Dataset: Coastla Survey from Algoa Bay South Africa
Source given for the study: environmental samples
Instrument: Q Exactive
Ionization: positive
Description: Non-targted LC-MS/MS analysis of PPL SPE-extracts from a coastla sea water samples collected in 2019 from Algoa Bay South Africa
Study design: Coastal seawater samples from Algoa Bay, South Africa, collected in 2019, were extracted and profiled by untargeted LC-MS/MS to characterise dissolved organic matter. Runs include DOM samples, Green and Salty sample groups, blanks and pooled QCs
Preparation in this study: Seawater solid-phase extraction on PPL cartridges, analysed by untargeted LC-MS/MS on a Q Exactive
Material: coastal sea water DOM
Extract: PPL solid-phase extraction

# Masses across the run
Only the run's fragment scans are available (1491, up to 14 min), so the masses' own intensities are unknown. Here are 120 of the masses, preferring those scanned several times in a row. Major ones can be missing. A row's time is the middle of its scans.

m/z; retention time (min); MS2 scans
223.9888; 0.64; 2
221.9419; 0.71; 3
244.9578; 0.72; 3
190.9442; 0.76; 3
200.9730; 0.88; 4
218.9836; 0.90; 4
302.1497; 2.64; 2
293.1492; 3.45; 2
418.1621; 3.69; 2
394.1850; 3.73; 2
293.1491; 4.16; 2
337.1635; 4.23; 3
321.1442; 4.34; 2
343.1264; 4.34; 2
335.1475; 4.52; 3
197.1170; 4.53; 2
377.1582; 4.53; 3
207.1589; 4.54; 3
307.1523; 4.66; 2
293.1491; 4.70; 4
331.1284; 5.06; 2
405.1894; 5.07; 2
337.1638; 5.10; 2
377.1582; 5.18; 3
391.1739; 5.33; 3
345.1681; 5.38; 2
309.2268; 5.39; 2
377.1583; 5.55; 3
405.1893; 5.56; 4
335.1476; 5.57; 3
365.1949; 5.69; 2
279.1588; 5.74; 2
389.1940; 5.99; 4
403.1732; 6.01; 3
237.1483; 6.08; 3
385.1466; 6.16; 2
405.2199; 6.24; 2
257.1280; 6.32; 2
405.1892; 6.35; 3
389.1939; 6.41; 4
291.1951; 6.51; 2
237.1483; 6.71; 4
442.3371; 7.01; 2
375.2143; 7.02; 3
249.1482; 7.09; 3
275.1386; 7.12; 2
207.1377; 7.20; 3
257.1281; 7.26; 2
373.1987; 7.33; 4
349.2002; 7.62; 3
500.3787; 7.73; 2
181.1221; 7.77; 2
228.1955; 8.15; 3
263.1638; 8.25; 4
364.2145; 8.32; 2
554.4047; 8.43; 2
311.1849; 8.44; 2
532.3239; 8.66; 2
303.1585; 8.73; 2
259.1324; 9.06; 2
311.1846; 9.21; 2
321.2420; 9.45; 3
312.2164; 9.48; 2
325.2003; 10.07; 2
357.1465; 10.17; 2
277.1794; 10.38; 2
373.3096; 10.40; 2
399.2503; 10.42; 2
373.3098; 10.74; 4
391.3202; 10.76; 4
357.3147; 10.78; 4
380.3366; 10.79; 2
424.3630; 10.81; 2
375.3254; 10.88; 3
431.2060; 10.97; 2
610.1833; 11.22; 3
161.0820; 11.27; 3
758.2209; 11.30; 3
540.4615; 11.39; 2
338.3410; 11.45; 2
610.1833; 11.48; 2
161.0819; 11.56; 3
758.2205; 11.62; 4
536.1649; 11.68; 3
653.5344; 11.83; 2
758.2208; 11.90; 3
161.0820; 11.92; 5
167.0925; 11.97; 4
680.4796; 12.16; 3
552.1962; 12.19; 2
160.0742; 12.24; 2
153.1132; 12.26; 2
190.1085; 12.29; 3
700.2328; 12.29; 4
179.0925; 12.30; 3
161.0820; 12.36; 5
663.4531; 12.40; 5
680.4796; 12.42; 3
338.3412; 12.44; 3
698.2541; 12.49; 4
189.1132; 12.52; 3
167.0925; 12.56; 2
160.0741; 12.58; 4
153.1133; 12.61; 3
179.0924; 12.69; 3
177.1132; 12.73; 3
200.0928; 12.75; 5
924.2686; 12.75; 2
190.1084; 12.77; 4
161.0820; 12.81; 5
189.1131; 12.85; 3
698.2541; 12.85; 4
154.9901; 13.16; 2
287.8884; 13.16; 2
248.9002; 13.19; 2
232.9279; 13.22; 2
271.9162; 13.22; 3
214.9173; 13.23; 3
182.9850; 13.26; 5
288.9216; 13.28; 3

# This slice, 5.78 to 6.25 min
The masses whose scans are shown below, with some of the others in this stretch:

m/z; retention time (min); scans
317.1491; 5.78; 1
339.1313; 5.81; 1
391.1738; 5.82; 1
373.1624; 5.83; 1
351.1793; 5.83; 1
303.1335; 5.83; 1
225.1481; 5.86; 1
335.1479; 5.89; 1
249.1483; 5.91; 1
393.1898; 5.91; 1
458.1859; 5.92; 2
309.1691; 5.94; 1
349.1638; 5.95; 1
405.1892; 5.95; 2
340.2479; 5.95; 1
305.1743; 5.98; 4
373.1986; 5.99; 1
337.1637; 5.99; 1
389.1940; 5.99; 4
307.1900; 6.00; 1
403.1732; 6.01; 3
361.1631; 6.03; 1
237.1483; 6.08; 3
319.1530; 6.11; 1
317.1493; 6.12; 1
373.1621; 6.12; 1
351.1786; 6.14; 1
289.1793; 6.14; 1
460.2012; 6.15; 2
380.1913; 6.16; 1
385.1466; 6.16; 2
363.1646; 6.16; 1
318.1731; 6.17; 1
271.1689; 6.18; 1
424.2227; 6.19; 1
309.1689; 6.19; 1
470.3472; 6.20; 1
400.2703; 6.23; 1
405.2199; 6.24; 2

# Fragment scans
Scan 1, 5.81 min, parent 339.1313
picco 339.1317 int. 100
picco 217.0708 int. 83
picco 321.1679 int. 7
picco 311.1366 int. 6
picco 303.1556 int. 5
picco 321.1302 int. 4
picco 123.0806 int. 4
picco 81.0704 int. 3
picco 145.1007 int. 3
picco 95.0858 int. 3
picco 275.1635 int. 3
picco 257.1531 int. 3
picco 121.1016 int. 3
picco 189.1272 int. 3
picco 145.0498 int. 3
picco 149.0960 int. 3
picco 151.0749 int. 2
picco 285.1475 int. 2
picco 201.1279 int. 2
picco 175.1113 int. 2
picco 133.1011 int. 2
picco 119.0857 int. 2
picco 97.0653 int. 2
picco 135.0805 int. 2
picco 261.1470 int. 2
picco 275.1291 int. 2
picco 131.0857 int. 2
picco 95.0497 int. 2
Likely formula C17H20N2O4 ([M+Na]+, ion C17H20N2NaO4+). This ion alone may not settle the call.
Fragment ions: 123.0806 C8H11O+; 217.0708 C10H12NNaO3+•; 311.1366 C16H20N2NaO3+ (CO lost); 339.1317 C17H20N2NaO4+ precursor

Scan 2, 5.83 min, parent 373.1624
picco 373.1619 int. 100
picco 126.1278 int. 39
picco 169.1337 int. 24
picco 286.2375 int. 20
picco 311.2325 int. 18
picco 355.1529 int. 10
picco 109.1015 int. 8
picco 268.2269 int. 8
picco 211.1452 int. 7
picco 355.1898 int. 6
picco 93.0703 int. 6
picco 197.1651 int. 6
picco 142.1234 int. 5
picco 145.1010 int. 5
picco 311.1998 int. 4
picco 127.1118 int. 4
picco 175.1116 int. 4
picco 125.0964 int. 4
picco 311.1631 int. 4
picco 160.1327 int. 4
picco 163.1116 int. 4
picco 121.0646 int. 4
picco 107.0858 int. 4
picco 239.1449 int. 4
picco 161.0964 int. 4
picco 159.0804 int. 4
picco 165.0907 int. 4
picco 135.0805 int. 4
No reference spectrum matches. No confident formula. Mass differences fit H2O to 355.1529. Fragments with one fitting formula: 169.1337 C9H17N2O+, 163.1116 C11H15O+, 159.0804 C11H11O+, 135.0805 C9H11O+, 127.1118 C8H15O+, 126.1278 C8H16N+, 125.0964 C8H13O+, 121.0646 C8H9O+, 109.1015 C8H13+, 107.0858 C8H11+, 93.0703 C7H9+.

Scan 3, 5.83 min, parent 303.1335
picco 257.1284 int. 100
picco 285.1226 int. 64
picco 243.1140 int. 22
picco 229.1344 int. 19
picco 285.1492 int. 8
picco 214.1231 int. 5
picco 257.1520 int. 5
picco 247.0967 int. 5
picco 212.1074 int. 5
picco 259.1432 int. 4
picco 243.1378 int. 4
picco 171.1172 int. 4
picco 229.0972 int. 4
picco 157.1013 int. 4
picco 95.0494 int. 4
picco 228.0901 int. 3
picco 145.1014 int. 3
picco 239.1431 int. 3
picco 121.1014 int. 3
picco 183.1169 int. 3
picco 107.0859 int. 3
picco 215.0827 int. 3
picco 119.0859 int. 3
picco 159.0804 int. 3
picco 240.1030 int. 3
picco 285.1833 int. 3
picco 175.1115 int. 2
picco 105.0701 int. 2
Ion formula C16H19N2O4+; adduct and structure open.
Fragment ions: 171.1172 C13H15+; 212.1074 C14H14NO+ (C2H5NO3 lost); 214.1231 C14H16NO+ (C2H3NO3 lost); 229.1344 C14H17N2O+ (C2H2O3 lost); 243.1140 C14H15N2O2+ (C2H4O2 lost); 247.0967 C14H15O4+ (C2H4N2 lost); 257.1284 C15H17N2O2+ (CH2O2 lost)

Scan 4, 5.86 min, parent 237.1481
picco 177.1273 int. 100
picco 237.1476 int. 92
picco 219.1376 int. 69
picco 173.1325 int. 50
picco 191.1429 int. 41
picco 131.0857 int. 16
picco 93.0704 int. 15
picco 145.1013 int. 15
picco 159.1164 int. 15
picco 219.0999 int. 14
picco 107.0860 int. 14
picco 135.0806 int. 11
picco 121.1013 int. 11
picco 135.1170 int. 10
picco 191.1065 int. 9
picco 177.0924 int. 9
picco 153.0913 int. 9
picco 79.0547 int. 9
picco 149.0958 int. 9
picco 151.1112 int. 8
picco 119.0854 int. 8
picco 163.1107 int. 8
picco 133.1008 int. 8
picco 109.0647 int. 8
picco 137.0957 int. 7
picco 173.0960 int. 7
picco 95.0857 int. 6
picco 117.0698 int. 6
Likely formula C14H20O3 ([M+H]+, ion C14H21O3+).
Fragment ions: 79.0547 C6H7+; 93.0704 C7H9+; 95.0857 C7H11+; 107.0860 C8H11+; 109.0647 C7H9O+; 117.0698 C9H9+; 119.0854 C9H11+; 131.0857 C10H11+; 135.0806 C9H11O+; 135.1170 C10H15+; 137.0957 C9H13O+; 149.0958 C10H13O+ (C4H8O2 lost); 151.1112 C10H15O+ (C4H6O2 lost); 153.0913 C9H13O2+ (C5H8O lost); 159.1164 C12H15+ (C2H6O3 lost); 173.0960 C12H13O+; 173.1325 C13H17+ (CH2O2 + H2O lost); 177.1273 C12H17O+ (C2H4O2 lost); 191.1065 C12H15O2+ (C2H6O lost); 191.1429 C13H19O+ (CH2O2 lost); 219.1376 C14H19O2+ (H2O lost); 237.1476 C14H21O3+ precursor

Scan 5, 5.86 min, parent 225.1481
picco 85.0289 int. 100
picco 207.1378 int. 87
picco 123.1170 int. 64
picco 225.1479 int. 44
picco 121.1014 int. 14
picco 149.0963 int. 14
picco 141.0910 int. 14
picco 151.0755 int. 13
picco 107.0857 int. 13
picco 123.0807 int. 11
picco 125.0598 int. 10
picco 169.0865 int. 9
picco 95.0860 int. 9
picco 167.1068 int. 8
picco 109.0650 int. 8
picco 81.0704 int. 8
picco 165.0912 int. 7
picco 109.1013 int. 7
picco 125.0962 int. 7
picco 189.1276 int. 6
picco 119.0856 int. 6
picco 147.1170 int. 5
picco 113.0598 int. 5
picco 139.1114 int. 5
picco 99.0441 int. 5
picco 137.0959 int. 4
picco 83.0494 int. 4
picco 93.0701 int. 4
Ion formula C13H21O3+; adduct and structure open.
Fragment ions: 81.0704 C6H9+; 83.0494 C5H7O+; 85.0289 C4H5O2+; 93.0701 C7H9+; 95.0860 C7H11+; 99.0441 C5H7O2+; 107.0857 C8H11+; 109.0650 C7H9O+; 109.1013 C8H13+; 113.0598 C6H9O2+; 119.0856 C9H11+; 123.0807 C8H11O+; 123.1170 C9H15+; 125.0598 C7H9O2+; 125.0962 C8H13O+; 137.0959 C9H13O+ (C4H8O2 lost); 139.1114 C9H15O+ (C4H6O2 lost); 141.0910 C8H13O2+ (C5H8O lost); 147.1170 C11H15+ (C2H6O3 lost); 149.0963 C10H13O+ (C3H8O2 lost); 151.0755 C9H11O2+ (C4H10O lost); 165.0912 C10H13O2+ (C3H8O lost); 167.1068 C10H15O2+ (C3H6O lost); 169.0865 C9H13O3+ (C4H8 lost); 189.1276 C13H17O+ (2 H2O lost); 207.1378 C13H19O2+ (H2O lost); 225.1479 C13H21O3+ precursor

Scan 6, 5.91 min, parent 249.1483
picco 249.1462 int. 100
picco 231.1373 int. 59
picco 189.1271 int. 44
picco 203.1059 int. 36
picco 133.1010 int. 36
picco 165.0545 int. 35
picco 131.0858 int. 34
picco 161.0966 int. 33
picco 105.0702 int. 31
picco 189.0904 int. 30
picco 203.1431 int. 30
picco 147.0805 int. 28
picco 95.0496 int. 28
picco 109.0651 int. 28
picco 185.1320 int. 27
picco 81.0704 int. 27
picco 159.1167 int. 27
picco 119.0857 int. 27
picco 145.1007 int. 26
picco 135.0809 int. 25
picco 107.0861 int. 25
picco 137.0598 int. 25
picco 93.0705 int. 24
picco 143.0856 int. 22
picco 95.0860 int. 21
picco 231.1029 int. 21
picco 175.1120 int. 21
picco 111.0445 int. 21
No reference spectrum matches. No confident formula. Mass differences fit H2O to 231.1373, CH2O2 to 203.1431, C2H6O to 203.1059, C2H4O2 to 189.1271. Fragments with one fitting formula: 159.1167 C12H15+, 143.0856 C11H11+, 135.0809 C9H11O+, 131.0858 C10H11+, 119.0857 C9H11+, 111.0445 C6H7O2+, 109.0651 C7H9O+, 107.0861 C8H11+, 105.0702 C8H9+, 95.0860 C7H11+, 95.0496 C6H7O+, 93.0705 C7H9+, 81.0704 C6H9+.

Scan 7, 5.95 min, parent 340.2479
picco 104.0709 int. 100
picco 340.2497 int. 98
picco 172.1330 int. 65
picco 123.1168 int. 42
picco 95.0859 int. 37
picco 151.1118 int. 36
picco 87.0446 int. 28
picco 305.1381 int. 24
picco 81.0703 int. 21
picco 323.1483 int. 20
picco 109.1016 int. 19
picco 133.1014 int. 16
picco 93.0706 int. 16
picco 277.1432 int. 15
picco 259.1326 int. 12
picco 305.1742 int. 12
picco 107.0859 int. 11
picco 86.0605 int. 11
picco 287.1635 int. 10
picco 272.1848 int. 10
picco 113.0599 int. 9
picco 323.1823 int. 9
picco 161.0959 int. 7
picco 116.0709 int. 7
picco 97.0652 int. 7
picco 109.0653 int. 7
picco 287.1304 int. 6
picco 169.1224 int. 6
Ion formula C19H34NO4+; adduct and structure open.
Fragment ions: 81.0703 C6H9+; 86.0605 C4H8NO+; 87.0446 C4H7O2+; 93.0706 C7H9+; 95.0859 C7H11+; 97.0652 C6H9O+; 104.0709 C4H10NO2+; 107.0859 C8H11+; 109.0653 C7H9O+; 109.1016 C8H13+; 113.0599 C6H9O2+; 116.0709 C5H10NO2+; 123.1168 C9H15+; 151.1118 C10H15O+; 161.0959 C11H13O+; 169.1224 C10H17O2+; 172.1330 C9H18NO2+; 340.2497 C19H34NO4+ precursor

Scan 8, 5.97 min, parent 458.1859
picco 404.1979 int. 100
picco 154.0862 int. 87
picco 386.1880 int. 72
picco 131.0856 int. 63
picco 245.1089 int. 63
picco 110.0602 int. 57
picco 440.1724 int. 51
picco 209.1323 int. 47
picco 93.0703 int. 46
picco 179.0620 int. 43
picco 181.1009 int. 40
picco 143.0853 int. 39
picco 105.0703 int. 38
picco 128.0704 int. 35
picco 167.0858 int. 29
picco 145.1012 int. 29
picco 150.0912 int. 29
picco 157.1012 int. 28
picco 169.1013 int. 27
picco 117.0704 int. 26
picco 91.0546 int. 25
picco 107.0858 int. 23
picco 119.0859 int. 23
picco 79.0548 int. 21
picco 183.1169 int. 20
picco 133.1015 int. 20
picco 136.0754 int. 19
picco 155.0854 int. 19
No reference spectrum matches. No confident formula. Fragments with one fitting formula: 169.1013 C13H13+, 157.1012 C12H13+, 155.0854 C12H11+, 154.0862 C8H12NO2+, 150.0912 C9H12NO+, 143.0853 C11H11+, 131.0856 C10H11+, 128.0704 C6H10NO2+, 119.0859 C9H11+, 117.0704 C9H9+, 110.0602 C6H8NO+, 107.0858 C8H11+, 105.0703 C8H9+, 93.0703 C7H9+, 91.0546 C7H7+, 79.0548 C6H7+.

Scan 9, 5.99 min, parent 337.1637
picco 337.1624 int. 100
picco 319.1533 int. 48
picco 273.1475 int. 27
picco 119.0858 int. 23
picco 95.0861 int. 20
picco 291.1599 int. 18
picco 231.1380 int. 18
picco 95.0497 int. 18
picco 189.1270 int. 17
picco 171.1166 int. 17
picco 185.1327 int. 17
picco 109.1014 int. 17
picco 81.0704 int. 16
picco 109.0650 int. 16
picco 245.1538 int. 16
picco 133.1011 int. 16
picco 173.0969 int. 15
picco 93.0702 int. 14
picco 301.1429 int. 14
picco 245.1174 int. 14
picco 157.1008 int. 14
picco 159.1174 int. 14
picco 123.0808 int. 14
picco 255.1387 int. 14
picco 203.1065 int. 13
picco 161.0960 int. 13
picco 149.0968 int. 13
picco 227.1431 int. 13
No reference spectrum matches. No confident formula. Mass differences fit H2O to 319.1533, 2 H2O to 301.1429, CH2O2 to 291.1599, CH2O2 + H2O to 273.1475. Fragments with one fitting formula: 171.1166 C13H15+, 161.0960 C11H13O+, 159.1174 C12H15+, 149.0968 C10H13O+, 123.0808 C8H11O+, 119.0858 C9H11+, 109.1014 C8H13+, 109.0650 C7H9O+, 95.0861 C7H11+, 95.0497 C6H7O+, 93.0702 C7H9+, 81.0704 C6H9+.

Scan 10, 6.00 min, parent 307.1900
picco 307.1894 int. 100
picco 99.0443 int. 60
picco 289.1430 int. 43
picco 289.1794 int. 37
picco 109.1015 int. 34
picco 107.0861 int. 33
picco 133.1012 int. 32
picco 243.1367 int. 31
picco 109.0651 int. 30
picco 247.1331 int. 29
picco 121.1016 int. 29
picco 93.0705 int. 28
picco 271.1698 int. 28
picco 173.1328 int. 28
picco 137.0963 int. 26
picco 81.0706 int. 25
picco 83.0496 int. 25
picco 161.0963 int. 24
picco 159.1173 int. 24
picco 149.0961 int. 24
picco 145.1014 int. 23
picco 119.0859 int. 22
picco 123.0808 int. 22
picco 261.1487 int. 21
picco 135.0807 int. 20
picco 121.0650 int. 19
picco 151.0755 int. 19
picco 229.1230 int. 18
Ion formula C18H27O4+; adduct and structure open.
Fragment ions: 81.0706 C6H9+; 83.0496 C5H7O+; 93.0705 C7H9+; 99.0443 C5H7O2+; 107.0861 C8H11+; 109.0651 C7H9O+; 109.1015 C8H13+; 119.0859 C9H11+; 121.0650 C8H9O+; 123.0808 C8H11O+; 135.0807 C9H11O+; 137.0963 C9H13O+; 149.0961 C10H13O+; 151.0755 C9H11O2+; 159.1173 C12H15+; 161.0963 C11H13O+; 173.1328 C13H17+; 229.1230 C15H17O2+; 247.1331 C15H19O3+ (C3H8O lost); 261.1487 C16H21O3+ (C2H6O lost); 271.1698 C18H23O2+ (2 H2O lost); 289.1794 C18H25O3+ (H2O lost); 307.1894 C18H27O4+ precursor

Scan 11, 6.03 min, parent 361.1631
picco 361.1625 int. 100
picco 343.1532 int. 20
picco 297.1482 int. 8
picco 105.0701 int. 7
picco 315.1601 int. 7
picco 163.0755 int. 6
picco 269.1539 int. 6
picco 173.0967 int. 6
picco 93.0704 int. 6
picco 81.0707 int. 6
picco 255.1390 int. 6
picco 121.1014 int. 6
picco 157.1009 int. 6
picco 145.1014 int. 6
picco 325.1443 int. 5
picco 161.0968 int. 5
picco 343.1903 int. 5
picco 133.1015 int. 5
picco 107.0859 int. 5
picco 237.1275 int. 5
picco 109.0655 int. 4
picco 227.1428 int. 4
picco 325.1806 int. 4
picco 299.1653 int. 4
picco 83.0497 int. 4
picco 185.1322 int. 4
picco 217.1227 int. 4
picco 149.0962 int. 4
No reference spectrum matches. Tentative formulas, best first: C12H29N2O8S+, score 0.14. Mass differences fit H2O to 343.1532, CH2O2 + H2O to 297.1482, C6H8O6 to 185.1322. Fragments with one fitting formula: 149.0962 C10H13O+, 107.0859 C8H11+, 105.0701 C8H9+, 93.0704 C7H9+, 83.0497 C5H7O+.

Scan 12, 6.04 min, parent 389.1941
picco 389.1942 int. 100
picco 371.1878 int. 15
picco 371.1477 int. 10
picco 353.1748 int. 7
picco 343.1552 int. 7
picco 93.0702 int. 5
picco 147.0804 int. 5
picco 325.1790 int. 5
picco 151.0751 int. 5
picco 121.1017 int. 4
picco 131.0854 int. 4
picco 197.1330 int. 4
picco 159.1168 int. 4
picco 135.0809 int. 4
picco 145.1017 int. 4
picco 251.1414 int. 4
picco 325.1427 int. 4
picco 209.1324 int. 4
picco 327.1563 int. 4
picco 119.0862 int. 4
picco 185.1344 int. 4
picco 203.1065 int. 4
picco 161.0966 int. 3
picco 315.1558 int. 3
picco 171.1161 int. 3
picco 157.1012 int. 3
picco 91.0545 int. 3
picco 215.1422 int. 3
Best ion formula, uncertain: C22H29O6+. This scan alone may not settle the call.
Fragment ions: 91.0545 C7H7+; 93.0702 C7H9+; 119.0862 C9H11+; 131.0854 C10H11+; 135.0809 C9H11O+; 147.0804 C10H11O+; 151.0751 C9H11O2+; 157.1012 C12H13+; 159.1168 C12H15+; 161.0966 C11H13O+; 171.1161 C13H15+; 197.1330 C15H17+; 203.1065 C13H15O2+; 209.1324 C16H17+; 343.1552 C20H23O5+ (C2H6O lost); 353.1748 C22H25O4+ (2 H2O lost); 389.1942 C22H29O6+ precursor
Ranked candidates for C22H28O6 [M+H]+: Quassin, COC1=CC(C)C2CC3OC(=O)CC4C(C)=C(OC)C(=O)C(C2(C)C1=O)C34C (0.10); COC1=CC(C)C2CC3OC(=O)C=C4C(C)C5OCOC5C(C43C)C2(C)C1=O (0.04); none of these (0.86)

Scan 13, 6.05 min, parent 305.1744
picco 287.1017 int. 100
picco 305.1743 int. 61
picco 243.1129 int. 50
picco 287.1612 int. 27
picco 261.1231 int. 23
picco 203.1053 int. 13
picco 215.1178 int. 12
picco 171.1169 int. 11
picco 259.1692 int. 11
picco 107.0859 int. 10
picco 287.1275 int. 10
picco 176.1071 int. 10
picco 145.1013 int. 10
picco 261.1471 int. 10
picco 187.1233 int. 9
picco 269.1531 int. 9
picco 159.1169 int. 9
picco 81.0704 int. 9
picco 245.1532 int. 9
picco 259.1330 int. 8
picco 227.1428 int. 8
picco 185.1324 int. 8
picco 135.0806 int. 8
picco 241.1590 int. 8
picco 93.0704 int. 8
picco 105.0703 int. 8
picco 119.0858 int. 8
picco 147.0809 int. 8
Ion formula C18H25O4+; adduct and structure open. This scan alone may not settle the call.

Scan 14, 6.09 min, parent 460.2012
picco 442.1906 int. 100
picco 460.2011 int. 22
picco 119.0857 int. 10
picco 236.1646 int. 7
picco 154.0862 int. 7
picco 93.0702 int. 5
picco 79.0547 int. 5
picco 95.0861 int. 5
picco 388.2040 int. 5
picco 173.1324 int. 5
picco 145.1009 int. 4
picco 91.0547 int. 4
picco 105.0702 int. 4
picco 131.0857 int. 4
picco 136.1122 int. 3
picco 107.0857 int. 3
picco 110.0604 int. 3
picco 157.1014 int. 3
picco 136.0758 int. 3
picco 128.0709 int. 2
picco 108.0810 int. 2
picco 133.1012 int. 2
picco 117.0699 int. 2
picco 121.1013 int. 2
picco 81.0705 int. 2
Best ion formula, uncertain: C23H36Cl2NO4+.
Fragment ions: 79.0547 C6H7+; 91.0547 C7H7+; 93.0702 C7H9+; 95.0861 C7H11+; 119.0857 C9H11+; 154.0862 C8H12NO2+; 173.1324 C13H17+; 236.1646 C14H22NO2+; 388.2040 C23H31ClNO2+; 442.1906 C23H34Cl2NO3+ (H2O lost); 460.2011 C23H36Cl2NO4+ precursor

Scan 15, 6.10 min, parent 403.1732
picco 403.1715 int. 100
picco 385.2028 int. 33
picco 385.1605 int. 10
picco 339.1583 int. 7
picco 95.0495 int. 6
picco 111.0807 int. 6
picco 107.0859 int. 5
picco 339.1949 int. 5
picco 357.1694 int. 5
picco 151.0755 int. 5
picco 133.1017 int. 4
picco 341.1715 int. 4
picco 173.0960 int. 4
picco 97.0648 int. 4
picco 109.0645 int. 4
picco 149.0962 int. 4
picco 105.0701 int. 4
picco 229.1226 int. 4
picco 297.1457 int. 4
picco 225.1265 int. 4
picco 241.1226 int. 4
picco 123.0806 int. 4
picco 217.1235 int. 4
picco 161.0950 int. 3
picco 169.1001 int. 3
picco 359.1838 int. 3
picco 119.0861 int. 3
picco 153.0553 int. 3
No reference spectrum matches. No confident formula. Mass differences fit CO2 to 359.1838, CH2O2 to 357.1694, CH2O2 + H2O to 339.1583, C6H10O5 to 241.1226. Fragments with one fitting formula: 173.0960 C12H13O+, 153.0553 C8H9O3+, 149.0962 C10H13O+, 123.0806 C8H11O+, 119.0861 C9H11+, 111.0807 C7H11O+, 109.0645 C7H9O+, 107.0859 C8H11+, 105.0701 C8H9+, 97.0648 C6H9O+, 95.0495 C6H7O+.

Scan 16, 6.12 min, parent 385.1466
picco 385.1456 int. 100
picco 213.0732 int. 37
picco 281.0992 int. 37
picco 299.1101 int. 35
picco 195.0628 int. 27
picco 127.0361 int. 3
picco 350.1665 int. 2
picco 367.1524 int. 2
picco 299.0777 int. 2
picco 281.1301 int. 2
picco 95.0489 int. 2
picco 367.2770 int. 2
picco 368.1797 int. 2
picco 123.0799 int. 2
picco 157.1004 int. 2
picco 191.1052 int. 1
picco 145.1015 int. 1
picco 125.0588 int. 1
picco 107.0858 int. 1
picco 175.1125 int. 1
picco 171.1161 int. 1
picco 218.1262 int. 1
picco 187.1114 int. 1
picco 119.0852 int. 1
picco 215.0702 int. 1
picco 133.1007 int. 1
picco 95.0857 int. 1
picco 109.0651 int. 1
Likely CC(O)CC(=O)OC(C)CC(=O)OC(C)CC(=O)OC(C)CC(=O)O (C16H26O9, [M+Na]+). Likely class: Carboxylic acids and derivatives.
Fragment ions: 95.0489 C6H7O+; 123.0799 C8H11O+; 127.0361 C4H8NaO3+; 195.0628 C8H12NaO4+; 213.0732 C8H14NaO5+; 281.0992 C12H18NaO6+; 299.1101 C12H20NaO7+ (C4H6O2 lost); 385.1456 C16H26NaO9+ precursor
Ranked candidates for C16H26O9 [M+Na]+: CC(O)CC(=O)OC(C)CC(=O)OC(C)CC(=O)OC(C)CC(=O)O (0.77); none of these (0.23)

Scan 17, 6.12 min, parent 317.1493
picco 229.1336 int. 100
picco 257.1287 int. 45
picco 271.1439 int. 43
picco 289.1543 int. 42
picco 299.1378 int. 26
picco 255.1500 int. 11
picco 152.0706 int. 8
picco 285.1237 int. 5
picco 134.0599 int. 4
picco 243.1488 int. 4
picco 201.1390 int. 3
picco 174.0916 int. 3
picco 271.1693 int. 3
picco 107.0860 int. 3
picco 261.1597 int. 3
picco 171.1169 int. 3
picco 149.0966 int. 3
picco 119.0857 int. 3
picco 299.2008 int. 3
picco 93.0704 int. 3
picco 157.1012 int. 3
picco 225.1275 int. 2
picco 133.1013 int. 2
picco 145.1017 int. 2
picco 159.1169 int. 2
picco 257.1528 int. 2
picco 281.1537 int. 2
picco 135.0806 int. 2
Likely formula C17H20N2O4 ([M+H]+, ion C17H21N2O4+). Likely class: Tetrapyrroles and derivatives.
Fragment ions: 134.0599 C8H8NO+; 152.0706 C8H10NO2+; 229.1336 C14H17N2O+ (C3H4O3 lost); 255.1500 C16H19N2O+ (CH2O3 lost); 257.1287 C15H17N2O2+ (C2H4O2 lost); 271.1439 C16H19N2O2+ (CH2O2 lost); 285.1237 C16H17N2O3+ (CH4O lost); 289.1543 C16H21N2O3+ (CO lost)
Ranked candidates for C17H20N2O4 [M+H]+: CCC1=C(C)C(=O)NC1=Cc1[nH]c(C=O)c(CCC(=O)O)c1C (in silico) (0.11); CCC1=C(C)C(=Cc2[nH]c(C=O)c(CCC(=O)O)c2C)NC1=O (in silico) (0.05); none of these (0.84)

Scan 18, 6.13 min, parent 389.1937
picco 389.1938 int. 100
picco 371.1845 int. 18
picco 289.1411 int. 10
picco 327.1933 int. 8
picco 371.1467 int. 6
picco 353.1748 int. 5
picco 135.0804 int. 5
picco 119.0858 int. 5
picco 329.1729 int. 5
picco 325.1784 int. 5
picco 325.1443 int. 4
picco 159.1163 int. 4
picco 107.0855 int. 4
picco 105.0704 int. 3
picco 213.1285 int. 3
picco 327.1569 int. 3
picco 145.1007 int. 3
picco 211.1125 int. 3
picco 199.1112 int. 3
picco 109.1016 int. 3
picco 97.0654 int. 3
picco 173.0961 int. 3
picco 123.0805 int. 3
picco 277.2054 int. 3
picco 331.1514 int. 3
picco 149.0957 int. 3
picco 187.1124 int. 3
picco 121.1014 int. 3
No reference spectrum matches. Tentative formulas, best first: C15H34O9P+, score 0.20. Mass differences fit H2O to 371.1845, 2 H2O to 353.1748, C2H4O2 to 329.1729, CH2O2 + H2O to 325.1784. Fragments with one fitting formula: 135.0804 C9H11O+, 123.0805 C8H11O+, 119.0858 C9H11+, 109.1016 C8H13+, 107.0855 C8H11+, 105.0704 C8H9+, 97.0654 C6H9O+.

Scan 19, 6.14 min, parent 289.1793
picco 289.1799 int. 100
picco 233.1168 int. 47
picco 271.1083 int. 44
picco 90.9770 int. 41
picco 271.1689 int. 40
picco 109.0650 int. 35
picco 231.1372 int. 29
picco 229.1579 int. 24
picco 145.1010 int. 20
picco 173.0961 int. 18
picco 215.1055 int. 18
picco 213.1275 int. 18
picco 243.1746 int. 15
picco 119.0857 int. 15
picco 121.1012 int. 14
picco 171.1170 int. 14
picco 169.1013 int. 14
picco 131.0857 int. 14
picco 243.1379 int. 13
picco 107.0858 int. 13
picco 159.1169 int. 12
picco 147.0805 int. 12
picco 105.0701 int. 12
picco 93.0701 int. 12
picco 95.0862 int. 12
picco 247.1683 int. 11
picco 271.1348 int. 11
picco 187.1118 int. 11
Best ion formula, uncertain: C18H25O3+.
Fragment ions: 93.0701 C7H9+; 95.0862 C7H11+; 105.0701 C8H9+; 107.0858 C8H11+; 109.0650 C7H9O+; 119.0857 C9H11+; 131.0857 C10H11+; 147.0805 C10H11O+; 159.1169 C12H15+; 169.1013 C13H13+; 171.1170 C13H15+; 173.0961 C12H13O+; 187.1118 C13H15O+; 213.1275 C15H17O+ (C3H8O2 lost); 233.1168 C14H17O3+ (C4H8 lost); 243.1379 C16H19O2+ (C2H6O lost); 243.1746 C17H23O+ (CH2O2 lost); 271.1689 C18H23O2+ (H2O lost); 289.1799 C18H25O3+ precursor

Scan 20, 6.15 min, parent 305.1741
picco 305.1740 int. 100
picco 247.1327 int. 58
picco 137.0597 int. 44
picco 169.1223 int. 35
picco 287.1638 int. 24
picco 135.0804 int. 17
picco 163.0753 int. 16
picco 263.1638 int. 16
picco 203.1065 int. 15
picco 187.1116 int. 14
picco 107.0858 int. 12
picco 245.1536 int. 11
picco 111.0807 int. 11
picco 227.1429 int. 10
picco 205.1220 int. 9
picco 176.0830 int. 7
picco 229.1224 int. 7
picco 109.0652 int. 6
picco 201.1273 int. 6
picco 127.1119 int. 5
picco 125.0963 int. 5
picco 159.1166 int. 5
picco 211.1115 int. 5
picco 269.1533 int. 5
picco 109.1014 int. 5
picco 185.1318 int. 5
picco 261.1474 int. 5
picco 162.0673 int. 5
Ion formula C18H25O4+; adduct and structure open.
Fragment ions: 107.0858 C8H11+; 109.0652 C7H9O+; 109.1014 C8H13+; 111.0807 C7H11O+; 125.0963 C8H13O+; 127.1119 C8H15O+; 135.0804 C9H11O+; 137.0597 C8H9O2+; 159.1166 C12H15+; 163.0753 C10H11O2+; 169.1223 C10H17O2+; 176.0830 C11H12O2+•; 185.1318 C14H17+; 187.1116 C13H15O+; 201.1273 C14H17O+; 203.1065 C13H15O2+; 205.1220 C13H17O2+; 211.1115 C15H15O+; 227.1429 C16H19O+ (C2H6O3 lost); 229.1224 C15H17O2+ (C3H8O2 lost); 245.1536 C16H21O2+ (C2H4O2 lost); 247.1327 C15H19O3+ (C3H6O lost); 263.1638 C16H23O3+ (C2H2O lost); 269.1533 C18H21O2+ (2 H2O lost); 287.1638 C18H23O3+ (H2O lost); 305.1740 C18H25O4+ precursor

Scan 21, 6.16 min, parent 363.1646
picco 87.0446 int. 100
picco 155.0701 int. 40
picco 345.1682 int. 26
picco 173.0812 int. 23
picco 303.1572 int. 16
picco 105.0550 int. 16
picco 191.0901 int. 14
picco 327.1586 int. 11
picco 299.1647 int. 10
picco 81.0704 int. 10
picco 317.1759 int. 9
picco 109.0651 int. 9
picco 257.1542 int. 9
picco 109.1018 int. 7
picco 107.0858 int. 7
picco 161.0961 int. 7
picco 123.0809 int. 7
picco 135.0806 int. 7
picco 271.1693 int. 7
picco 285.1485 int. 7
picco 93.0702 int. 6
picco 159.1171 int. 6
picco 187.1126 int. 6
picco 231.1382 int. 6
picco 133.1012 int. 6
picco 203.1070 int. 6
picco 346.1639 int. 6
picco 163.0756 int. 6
Comes out with scan 16, and the two masses fit one molecule, C16H26O9, as [M+Na]+ there and [M+H]+ here. That would make the ion C16H27O9+.
Fragment ions: 81.0704 C6H9+; 87.0446 C4H7O2+; 93.0702 C7H9+; 105.0550 C4H9O3+; 107.0858 C8H11+; 109.0651 C7H9O+; 109.1018 C8H13+; 123.0809 C8H11O+; 135.0806 C9H11O+; 155.0701 C8H11O3+; 159.1171 C12H15+; 161.0961 C11H13O+; 163.0756 C10H11O2+; 173.0812 C8H13O4+; 187.1126 C13H15O+; 203.1070 C13H15O2+; 231.1382 C15H19O2+
Ranked candidates for C16H26O9 [M+H]+: CC(O)CC(=O)OC(C)CC(=O)OC(C)CC(=O)OC(C)CC(=O)O (0.50); none of these (0.50)

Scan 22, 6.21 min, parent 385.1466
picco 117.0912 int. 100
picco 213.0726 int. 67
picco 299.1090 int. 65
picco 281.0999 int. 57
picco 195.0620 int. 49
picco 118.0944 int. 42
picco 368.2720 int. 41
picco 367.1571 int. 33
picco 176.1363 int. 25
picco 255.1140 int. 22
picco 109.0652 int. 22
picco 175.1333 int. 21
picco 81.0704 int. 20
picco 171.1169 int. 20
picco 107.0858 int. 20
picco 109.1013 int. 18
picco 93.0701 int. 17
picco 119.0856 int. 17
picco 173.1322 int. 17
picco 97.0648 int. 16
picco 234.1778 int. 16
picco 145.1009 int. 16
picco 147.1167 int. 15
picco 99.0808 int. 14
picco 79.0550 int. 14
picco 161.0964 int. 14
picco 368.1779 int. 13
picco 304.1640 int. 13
[M+Na]+ of C16H26O9; best candidate, uncertain: CC(O)CC(=O)OC(C)CC(=O)OC(C)CC(=O)OC(C)CC(=O)O.
Fragment ions: 79.0550 C6H7+; 81.0704 C6H9+; 93.0701 C7H9+; 97.0648 C6H9O+; 99.0808 C6H11O+; 107.0858 C8H11+; 109.0652 C7H9O+; 109.1013 C8H13+; 117.0912 C6H13O2+; 119.0856 C9H11+; 147.1167 C11H15+; 161.0964 C11H13O+; 171.1169 C13H15+; 173.1322 C13H17+; 175.1333 C9H19O3+; 281.0999 C12H18NaO6+
Ranked candidates for C16H26O9 [M+Na]+: CC(O)CC(=O)OC(C)CC(=O)OC(C)CC(=O)OC(C)CC(=O)O (0.57); CCC(O)C(=O)OC(CC)C(=O)OC(CC)C(=O)OC(CC)C(=O)O (0.04); none of these (0.39)

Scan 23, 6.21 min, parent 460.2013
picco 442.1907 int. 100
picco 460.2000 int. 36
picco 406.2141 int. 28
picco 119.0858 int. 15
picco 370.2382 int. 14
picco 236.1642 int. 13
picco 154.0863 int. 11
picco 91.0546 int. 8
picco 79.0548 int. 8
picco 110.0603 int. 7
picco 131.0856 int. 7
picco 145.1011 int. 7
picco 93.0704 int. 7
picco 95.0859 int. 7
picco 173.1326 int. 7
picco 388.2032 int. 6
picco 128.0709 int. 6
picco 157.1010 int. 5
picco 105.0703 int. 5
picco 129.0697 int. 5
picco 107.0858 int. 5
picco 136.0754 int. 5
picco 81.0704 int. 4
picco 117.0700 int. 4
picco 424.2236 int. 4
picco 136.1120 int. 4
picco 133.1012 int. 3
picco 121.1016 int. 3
Best ion formula, uncertain: C23H36Cl2NO4+.
Fragment ions: 79.0548 C6H7+; 81.0704 C6H9+; 91.0546 C7H7+; 93.0704 C7H9+; 95.0859 C7H11+; 105.0703 C8H9+; 107.0858 C8H11+; 110.0603 C6H8NO+; 117.0700 C9H9+; 119.0858 C9H11+; 128.0709 C6H10NO2+; 129.0697 C10H9+; 131.0856 C10H11+; 136.0754 C8H10NO+; 154.0863 C8H12NO2+; 157.1010 C12H13+; 173.1326 C13H17+; 236.1642 C14H22NO2+; 406.2141 C23H33ClNO3+; 442.1907 C23H34Cl2NO3+ (H2O lost); 460.2000 C23H36Cl2NO4+ precursor

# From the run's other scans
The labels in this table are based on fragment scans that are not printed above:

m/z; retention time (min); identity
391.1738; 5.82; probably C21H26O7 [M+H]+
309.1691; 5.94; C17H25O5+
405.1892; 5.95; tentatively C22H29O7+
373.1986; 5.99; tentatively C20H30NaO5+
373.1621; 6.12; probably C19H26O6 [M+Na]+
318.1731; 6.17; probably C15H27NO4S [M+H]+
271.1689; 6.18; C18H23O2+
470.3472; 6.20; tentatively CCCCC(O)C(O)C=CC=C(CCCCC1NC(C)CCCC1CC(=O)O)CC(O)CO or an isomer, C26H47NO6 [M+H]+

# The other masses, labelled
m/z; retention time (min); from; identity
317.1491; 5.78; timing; probably [M+H]+ of the molecule that gives 339.1313 (C17H20N2O4)
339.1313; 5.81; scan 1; probably C17H20N2O4 [M+Na]+
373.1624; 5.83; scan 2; unassigned
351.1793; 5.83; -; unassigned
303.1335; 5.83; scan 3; C16H19N2O4+
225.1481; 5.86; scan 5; C13H21O3+
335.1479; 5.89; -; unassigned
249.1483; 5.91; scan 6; unassigned
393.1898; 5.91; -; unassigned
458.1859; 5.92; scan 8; unassigned
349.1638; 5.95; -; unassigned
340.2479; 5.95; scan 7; C19H34NO4+
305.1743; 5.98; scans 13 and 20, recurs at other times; probably C18H25O4+ (perhaps background, or a peak's tail)
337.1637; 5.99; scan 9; unassigned
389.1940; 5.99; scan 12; tentatively C22H29O6+
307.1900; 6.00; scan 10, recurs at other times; C18H27O4+ (perhaps background, or a peak's tail)
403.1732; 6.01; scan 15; unassigned
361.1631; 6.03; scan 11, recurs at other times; unassigned (perhaps background, or a peak's tail)
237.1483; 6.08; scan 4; probably C14H20O3 [M+H]+
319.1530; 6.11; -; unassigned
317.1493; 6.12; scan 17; probably C17H20N2O4 [M+H]+
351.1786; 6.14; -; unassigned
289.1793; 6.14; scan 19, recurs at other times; tentatively C18H25O3+ (perhaps background, or a peak's tail)
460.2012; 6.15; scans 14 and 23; tentatively C23H36Cl2NO4+
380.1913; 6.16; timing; probably [M+NH4]+ of the molecule that gives 385.1466 (C16H26O9)
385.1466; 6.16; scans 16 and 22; likely CC(O)CC(=O)OC(C)CC(=O)OC(C)CC(=O)OC(C)CC(=O)O, C16H26O9 [M+Na]+
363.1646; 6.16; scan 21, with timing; probably [M+H]+ of the molecule that gives 385.1466 (C16H26O9)
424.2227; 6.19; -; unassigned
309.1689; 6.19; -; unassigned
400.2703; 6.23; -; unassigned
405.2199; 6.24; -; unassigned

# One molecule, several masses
- At 5.81 min, 2 masses probably come from one molecule, C17H20N2O4: 339.1313 [M+Na]+ and 317.1491 [M+H]+.
- At 6.16 min, 3 masses probably come from one molecule, likely CC(O)CC(=O)OC(C)CC(=O)OC(C)CC(=O)OC(C)CC(=O)O (C16H26O9): 385.1466 [M+Na]+, 363.1646 [M+H]+ and 380.1913 [M+NH4]+.